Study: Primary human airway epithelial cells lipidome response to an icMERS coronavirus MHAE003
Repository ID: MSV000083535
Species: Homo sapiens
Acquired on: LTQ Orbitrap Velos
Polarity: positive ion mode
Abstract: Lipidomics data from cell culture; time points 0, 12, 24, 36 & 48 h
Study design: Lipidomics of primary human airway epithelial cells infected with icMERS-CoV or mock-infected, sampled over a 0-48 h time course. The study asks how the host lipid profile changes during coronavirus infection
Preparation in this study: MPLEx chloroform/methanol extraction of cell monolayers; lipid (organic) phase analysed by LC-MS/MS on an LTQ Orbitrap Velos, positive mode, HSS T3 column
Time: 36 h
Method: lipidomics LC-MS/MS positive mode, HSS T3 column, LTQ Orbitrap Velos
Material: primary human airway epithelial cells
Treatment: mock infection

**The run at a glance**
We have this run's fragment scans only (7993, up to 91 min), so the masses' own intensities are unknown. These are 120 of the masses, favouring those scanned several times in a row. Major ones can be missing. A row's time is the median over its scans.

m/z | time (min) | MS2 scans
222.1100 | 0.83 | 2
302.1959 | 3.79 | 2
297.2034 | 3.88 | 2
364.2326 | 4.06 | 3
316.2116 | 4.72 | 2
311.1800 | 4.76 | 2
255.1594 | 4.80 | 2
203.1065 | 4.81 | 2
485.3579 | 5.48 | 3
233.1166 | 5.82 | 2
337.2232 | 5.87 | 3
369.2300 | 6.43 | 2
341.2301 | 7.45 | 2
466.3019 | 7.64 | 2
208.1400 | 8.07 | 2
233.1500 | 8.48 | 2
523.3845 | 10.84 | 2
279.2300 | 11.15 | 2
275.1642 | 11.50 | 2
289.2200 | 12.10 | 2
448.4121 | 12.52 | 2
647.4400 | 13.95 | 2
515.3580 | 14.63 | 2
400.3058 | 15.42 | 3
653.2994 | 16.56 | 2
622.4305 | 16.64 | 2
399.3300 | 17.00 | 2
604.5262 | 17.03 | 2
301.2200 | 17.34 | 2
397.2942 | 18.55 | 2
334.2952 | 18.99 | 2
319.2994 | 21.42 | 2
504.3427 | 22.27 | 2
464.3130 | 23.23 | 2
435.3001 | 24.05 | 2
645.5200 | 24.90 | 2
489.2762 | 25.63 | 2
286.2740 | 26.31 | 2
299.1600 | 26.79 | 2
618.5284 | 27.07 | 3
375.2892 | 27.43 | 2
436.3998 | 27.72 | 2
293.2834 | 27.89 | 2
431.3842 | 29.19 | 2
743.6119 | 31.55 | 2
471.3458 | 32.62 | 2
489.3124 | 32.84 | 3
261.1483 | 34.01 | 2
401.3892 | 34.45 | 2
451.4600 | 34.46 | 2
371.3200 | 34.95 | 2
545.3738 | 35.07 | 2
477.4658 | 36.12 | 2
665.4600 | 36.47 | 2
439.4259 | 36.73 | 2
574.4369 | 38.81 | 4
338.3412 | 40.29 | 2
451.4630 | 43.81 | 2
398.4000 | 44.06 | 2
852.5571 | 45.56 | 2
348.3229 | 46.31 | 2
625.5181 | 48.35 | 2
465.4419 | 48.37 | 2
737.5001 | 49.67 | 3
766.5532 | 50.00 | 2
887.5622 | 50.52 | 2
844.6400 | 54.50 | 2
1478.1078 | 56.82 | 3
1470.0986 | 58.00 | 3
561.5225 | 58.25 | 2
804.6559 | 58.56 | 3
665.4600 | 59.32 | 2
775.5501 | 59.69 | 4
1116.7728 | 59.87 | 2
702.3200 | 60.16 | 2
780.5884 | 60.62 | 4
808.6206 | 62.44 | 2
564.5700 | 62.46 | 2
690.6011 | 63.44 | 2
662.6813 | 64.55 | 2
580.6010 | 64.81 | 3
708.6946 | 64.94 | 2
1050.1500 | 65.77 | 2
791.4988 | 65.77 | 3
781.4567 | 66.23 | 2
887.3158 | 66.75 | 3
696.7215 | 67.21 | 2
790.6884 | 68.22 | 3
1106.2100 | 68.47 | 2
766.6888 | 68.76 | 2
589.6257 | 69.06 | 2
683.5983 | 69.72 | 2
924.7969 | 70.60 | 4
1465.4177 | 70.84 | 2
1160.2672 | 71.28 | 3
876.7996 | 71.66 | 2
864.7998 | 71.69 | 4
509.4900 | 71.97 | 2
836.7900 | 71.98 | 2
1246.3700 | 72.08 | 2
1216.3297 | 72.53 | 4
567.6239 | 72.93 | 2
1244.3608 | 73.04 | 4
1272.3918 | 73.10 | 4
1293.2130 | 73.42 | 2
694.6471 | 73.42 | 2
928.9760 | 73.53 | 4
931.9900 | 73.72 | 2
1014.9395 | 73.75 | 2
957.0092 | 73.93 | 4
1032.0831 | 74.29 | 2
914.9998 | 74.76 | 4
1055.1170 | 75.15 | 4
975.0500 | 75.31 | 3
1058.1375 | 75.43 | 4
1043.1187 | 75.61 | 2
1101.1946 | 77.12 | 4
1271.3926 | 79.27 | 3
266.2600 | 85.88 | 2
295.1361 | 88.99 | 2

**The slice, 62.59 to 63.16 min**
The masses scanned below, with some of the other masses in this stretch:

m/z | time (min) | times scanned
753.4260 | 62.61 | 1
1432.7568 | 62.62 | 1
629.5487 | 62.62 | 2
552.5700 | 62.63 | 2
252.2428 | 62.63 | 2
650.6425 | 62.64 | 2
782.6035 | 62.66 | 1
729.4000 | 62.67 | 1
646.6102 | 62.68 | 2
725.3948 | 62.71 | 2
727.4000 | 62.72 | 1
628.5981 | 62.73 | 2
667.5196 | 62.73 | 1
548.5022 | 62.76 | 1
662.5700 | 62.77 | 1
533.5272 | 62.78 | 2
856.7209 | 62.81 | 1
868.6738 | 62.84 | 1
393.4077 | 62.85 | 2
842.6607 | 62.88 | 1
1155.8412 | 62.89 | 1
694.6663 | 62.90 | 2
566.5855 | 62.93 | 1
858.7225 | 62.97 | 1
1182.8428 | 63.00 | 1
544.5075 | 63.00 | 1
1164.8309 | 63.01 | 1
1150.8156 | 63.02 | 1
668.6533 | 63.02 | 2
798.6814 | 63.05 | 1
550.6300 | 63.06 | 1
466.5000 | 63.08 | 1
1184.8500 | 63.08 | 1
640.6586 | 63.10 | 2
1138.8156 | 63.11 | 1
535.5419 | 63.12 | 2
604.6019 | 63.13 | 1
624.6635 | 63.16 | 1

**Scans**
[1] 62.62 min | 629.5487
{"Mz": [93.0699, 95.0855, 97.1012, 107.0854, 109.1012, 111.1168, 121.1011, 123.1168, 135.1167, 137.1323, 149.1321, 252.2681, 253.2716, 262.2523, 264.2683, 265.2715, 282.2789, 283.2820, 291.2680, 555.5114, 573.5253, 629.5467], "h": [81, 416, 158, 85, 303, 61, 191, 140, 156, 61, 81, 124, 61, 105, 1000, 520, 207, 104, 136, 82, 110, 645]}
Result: Reads as inorganic or metal-containing ion. This scan alone may not settle the call. (p = 0.78)

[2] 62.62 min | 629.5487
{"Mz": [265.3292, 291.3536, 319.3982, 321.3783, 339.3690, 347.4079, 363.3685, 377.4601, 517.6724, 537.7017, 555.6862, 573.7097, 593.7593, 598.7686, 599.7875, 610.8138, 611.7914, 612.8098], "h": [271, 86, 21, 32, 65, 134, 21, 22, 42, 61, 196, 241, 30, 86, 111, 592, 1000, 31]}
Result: Reads as inorganic or metal-containing ion. This scan alone may not settle the call. (p = 0.78)

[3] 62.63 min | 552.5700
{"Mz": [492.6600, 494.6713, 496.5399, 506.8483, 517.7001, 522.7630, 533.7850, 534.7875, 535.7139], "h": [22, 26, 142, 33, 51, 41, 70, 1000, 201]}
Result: Ion formula C36H74NO2+; adduct and structure open. This scan alone may not settle the call.

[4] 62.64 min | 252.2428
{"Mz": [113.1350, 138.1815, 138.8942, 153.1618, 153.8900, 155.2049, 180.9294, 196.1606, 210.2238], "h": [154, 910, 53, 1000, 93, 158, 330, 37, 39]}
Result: Ion formula C15H30N3+; adduct and structure open. This scan alone may not settle the call. Some main peaks are unassigned, so the spectrum may be mixed.

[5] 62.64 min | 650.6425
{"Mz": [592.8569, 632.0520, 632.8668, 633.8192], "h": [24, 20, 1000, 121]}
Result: Tentative composition C42H84NO3+. Some main peaks are unassigned, so the spectrum may be mixed.

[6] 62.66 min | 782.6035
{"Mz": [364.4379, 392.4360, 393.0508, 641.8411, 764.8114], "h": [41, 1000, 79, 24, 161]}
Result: Likely the lipid PE 40:2 (C45H86NO8P, [M+H-H2O]+). (p = 0.81)

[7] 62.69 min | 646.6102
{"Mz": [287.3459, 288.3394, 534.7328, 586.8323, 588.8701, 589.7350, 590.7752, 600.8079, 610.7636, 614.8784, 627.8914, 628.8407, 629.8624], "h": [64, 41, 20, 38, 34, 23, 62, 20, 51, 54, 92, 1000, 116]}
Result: Ion formula C42H80NO3+; adduct and structure open. This scan alone may not settle the call.

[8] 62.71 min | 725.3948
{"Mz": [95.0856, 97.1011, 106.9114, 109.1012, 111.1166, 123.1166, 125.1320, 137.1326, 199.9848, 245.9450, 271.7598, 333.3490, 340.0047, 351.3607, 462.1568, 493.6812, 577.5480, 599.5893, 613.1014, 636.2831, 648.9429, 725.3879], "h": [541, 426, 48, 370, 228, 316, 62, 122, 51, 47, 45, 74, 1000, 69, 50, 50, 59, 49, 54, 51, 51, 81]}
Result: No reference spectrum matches. No confident formula. Low-mass fragments fit 137.1326 C10H17+, 125.1320 C9H17+, 123.1166 C9H15+, 111.1166 C8H15+, 109.1012 C8H13+, 97.1011 C7H13+, 95.0856 C7H11+.

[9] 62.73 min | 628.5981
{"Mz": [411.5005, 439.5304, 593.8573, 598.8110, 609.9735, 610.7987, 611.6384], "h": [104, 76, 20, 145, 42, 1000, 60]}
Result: Reads as inorganic or metal-containing ion. This scan alone may not settle the call. (p = 0.78)

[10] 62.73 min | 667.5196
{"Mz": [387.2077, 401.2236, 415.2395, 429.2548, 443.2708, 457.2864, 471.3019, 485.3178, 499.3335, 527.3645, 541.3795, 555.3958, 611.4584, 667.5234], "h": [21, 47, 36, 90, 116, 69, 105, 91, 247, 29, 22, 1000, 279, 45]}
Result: Tentative composition C43H72O3P+. (p = 0.51).
Annotated peaks: 667.5234 C43H72O3P+ precursor; 611.4584 C39H64O3P+ loss of C4H8; 555.3958 C35H56O3P+ loss of C8H16; 499.3335 C31H48O3P+ loss of C12H24; 485.3178 C30H46O3P+ loss of C13H26; 471.3019 C29H44O3P+ loss of C14H28; 457.2864 C28H42O3P+; 443.2708 C27H40O3P+; 429.2548 C26H38O3P+; 401.2236 C24H34O3P+

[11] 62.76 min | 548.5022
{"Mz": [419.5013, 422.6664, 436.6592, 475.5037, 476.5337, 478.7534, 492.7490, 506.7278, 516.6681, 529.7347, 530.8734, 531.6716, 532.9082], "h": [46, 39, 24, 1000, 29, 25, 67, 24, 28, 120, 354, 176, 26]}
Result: Tentative composition C35H66NO3+. This scan alone may not settle the call. Some main peaks are unassigned, so the spectrum may be mixed.

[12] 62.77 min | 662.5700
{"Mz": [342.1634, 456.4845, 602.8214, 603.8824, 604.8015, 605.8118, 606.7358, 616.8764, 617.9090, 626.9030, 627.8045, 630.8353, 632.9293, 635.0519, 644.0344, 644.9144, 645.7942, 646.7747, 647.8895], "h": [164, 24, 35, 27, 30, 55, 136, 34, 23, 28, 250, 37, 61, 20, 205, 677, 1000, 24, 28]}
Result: Ion formula C41H76NO5+; adduct and structure open. This scan alone may not settle the call.

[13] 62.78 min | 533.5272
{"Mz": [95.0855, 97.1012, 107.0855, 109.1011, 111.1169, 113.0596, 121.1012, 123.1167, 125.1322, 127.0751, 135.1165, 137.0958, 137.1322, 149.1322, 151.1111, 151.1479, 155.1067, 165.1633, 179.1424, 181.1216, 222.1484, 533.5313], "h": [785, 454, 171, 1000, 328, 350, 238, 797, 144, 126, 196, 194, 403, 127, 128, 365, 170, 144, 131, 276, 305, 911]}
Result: C36H69O2+; most likely C36H68O2 as [M+H]+. No structure assigned. (p = 0.86).
Annotated peaks: 533.5313 C36H69O2+ precursor; 181.1216 C11H17O2+; 179.1424 C12H19O+; 165.1633 C12H21+; 155.1067 C9H15O2+; 151.1479 C11H19+; 151.1111 C10H15O+; 149.1322 C11H17+; 137.1322 C10H17+; 137.0958 C9H13O+; 135.1165 C10H15+; 127.0751 C7H11O2+; 125.1322 C9H17+; 123.1167 C9H15+; 121.1012 C9H13+; 113.0596 C6H9O2+; 111.1169 C8H15+; 109.1011 C8H13+; 107.0855 C8H11+; 97.1012 C7H13+; 95.0855 C7H11+

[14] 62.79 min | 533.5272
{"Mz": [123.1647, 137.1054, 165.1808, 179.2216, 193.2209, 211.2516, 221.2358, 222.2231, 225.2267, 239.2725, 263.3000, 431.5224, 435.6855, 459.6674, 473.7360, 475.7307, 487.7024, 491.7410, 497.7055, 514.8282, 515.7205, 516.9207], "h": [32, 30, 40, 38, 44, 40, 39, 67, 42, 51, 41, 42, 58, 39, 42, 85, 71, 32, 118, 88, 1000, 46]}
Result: Ion formula C36H69O2+; adduct and structure open. This scan alone may not settle the call.

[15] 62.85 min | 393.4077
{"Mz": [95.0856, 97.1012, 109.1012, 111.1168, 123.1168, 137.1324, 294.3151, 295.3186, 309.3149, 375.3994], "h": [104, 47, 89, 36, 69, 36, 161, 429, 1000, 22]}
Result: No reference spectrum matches. No confident formula. Low-mass fragments fit 123.1168 C9H15+, 109.1012 C8H13+, 95.0856 C7H11+.

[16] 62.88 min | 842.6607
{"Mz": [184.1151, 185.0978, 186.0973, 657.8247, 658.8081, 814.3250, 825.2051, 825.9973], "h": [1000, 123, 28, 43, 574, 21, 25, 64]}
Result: Tentative composition C48H93NO8P+. This scan alone may not settle the call. Some main peaks are unassigned, so the spectrum may be mixed.

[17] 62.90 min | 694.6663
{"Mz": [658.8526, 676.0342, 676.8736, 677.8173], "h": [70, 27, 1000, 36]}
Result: Ion formula C44H88NO4+; adduct and structure open. This scan alone may not settle the call. Some main peaks are unassigned, so the spectrum may be mixed.

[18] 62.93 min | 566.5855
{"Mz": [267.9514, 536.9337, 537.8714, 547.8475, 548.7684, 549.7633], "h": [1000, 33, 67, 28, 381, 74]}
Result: Tentative composition C37H76NO2+.

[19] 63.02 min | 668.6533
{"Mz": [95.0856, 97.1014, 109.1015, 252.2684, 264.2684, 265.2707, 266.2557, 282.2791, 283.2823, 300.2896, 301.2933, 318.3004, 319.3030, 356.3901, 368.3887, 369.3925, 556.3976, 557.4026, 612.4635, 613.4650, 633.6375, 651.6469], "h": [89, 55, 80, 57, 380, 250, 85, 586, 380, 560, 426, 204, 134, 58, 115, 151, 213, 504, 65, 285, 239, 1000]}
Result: C42H86NO4+; most likely C42H85NO4 as [M+H]+. No structure assigned. (p = 0.98). Likely class: Sphingolipids.
Annotated peaks: 368.3887 C24H50NO+; 356.3901 C23H50NO+; 318.3004 C18H40NO3+; 300.2896 C18H38NO2+; 282.2791 C18H36NO+; 264.2684 C18H34N+; 252.2684 C17H34N+; 109.1015 C8H13+; 97.1014 C7H13+; 95.0856 C7H11+

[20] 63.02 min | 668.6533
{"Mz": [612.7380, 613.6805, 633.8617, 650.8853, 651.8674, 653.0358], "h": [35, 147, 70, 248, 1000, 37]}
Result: Reads as inorganic or metal-containing ion. (p = 0.80)

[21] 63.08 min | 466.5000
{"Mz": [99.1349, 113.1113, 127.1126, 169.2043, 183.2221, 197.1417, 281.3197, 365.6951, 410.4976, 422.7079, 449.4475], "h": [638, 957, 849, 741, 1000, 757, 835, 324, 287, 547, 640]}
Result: Tentative composition C31H64NO+. This scan alone may not settle the call.

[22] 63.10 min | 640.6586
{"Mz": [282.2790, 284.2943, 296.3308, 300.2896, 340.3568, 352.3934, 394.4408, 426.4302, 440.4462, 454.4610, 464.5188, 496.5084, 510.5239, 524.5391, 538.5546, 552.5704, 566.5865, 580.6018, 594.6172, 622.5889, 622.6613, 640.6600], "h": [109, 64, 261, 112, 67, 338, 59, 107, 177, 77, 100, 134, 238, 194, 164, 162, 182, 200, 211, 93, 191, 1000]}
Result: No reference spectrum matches. Tentative formulas, best first: C41H86NO3+, score 0.22. Losses from the precursor: C2H6O to 594.6172.

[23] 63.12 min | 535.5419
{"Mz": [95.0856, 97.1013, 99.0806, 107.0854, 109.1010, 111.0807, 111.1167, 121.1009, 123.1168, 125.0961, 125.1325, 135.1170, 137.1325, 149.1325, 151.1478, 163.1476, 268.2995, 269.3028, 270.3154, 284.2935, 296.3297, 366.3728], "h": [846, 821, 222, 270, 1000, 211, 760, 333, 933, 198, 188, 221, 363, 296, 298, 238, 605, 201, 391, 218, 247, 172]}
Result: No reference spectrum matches. Tentative formulas, best first: C36H71O2+, score 0.29. Low-mass fragments fit 151.1478 C11H19+, 149.1325 C11H17+, 137.1325 C10H17+, 135.1170 C10H15+, 125.1325 C9H17+, 123.1168 C9H15+, 121.1009 C9H13+, 111.1167 C8H15+, 109.1010 C8H13+, 107.0854 C8H11+, 97.1013 C7H13+, 95.0856 C7H11+.

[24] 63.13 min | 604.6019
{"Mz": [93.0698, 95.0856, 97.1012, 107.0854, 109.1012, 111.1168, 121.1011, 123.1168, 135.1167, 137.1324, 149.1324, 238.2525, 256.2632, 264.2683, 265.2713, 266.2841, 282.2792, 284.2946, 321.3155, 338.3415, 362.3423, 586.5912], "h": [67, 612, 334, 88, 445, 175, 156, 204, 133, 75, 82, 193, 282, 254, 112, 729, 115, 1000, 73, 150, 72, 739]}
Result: C40H78NO2+; most likely C40H79NO3 as [M+H-H2O]+. No structure assigned. (p = 0.87). Likely class: Sphingolipids.
Annotated peaks: 586.5912 C40H76NO+ loss of H2O; 362.3423 C24H44NO+; 338.3415 C22H44NO+; 321.3155 C22H41O+; 284.2946 C18H38NO+; 282.2792 C18H36NO+; 266.2841 C18H36N+; 264.2683 C18H34N+; 256.2632 C16H34NO+; 238.2525 C16H32N+; 149.1324 C11H17+; 137.1324 C10H17+; 135.1167 C10H15+; 123.1168 C9H15+; 121.1011 C9H13+; 111.1168 C8H15+; 109.1012 C8H13+; 107.0854 C8H11+; 97.1012 C7H13+; 95.0856 C7H11+; 93.0698 C7H9+

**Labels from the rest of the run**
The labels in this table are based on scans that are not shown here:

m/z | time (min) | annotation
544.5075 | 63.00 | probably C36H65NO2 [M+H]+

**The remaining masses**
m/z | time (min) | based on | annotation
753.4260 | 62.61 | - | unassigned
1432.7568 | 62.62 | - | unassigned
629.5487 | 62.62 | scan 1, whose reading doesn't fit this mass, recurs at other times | unassigned (perhaps background, or a peak's tail)
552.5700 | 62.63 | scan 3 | probably C36H74NO2+
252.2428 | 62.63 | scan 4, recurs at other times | probably C15H30N3+ (the spectrum may be mixed) (perhaps background, or a peak's tail)
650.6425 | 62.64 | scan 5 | tentatively C42H84NO3+ (the spectrum may be mixed)
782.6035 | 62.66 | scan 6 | likely PE 40:2, C45H86NO8P [M+H-H2O]+
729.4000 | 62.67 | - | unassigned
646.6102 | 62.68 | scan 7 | probably C42H80NO3+
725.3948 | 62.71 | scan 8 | unassigned
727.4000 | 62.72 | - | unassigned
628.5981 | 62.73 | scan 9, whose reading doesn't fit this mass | unassigned
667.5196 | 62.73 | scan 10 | tentatively C43H72O3P+
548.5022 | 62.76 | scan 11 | tentatively C35H66NO3+ (the spectrum may be mixed)
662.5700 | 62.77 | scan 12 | probably C41H76NO5+
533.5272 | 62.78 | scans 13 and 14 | probably C36H68O2 [M+H]+
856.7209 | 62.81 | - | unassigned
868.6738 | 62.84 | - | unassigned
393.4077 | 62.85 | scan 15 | unassigned
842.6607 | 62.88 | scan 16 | tentatively C48H93NO8P+ (the spectrum may be mixed)
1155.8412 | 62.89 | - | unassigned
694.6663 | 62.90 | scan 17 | probably C44H88NO4+ (the spectrum may be mixed)
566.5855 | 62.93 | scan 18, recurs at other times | tentatively C37H76NO2+ (perhaps background, or a peak's tail)
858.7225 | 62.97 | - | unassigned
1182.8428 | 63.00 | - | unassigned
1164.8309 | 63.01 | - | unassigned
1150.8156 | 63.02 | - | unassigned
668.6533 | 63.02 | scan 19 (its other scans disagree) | probably C42H85NO4 [M+H]+
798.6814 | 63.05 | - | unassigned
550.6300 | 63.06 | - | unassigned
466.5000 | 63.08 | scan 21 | tentatively C31H64NO+
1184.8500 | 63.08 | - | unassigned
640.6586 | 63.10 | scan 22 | unassigned
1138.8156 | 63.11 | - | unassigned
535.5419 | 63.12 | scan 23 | unassigned
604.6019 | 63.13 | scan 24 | probably C40H79NO3 [M+H-H2O]+
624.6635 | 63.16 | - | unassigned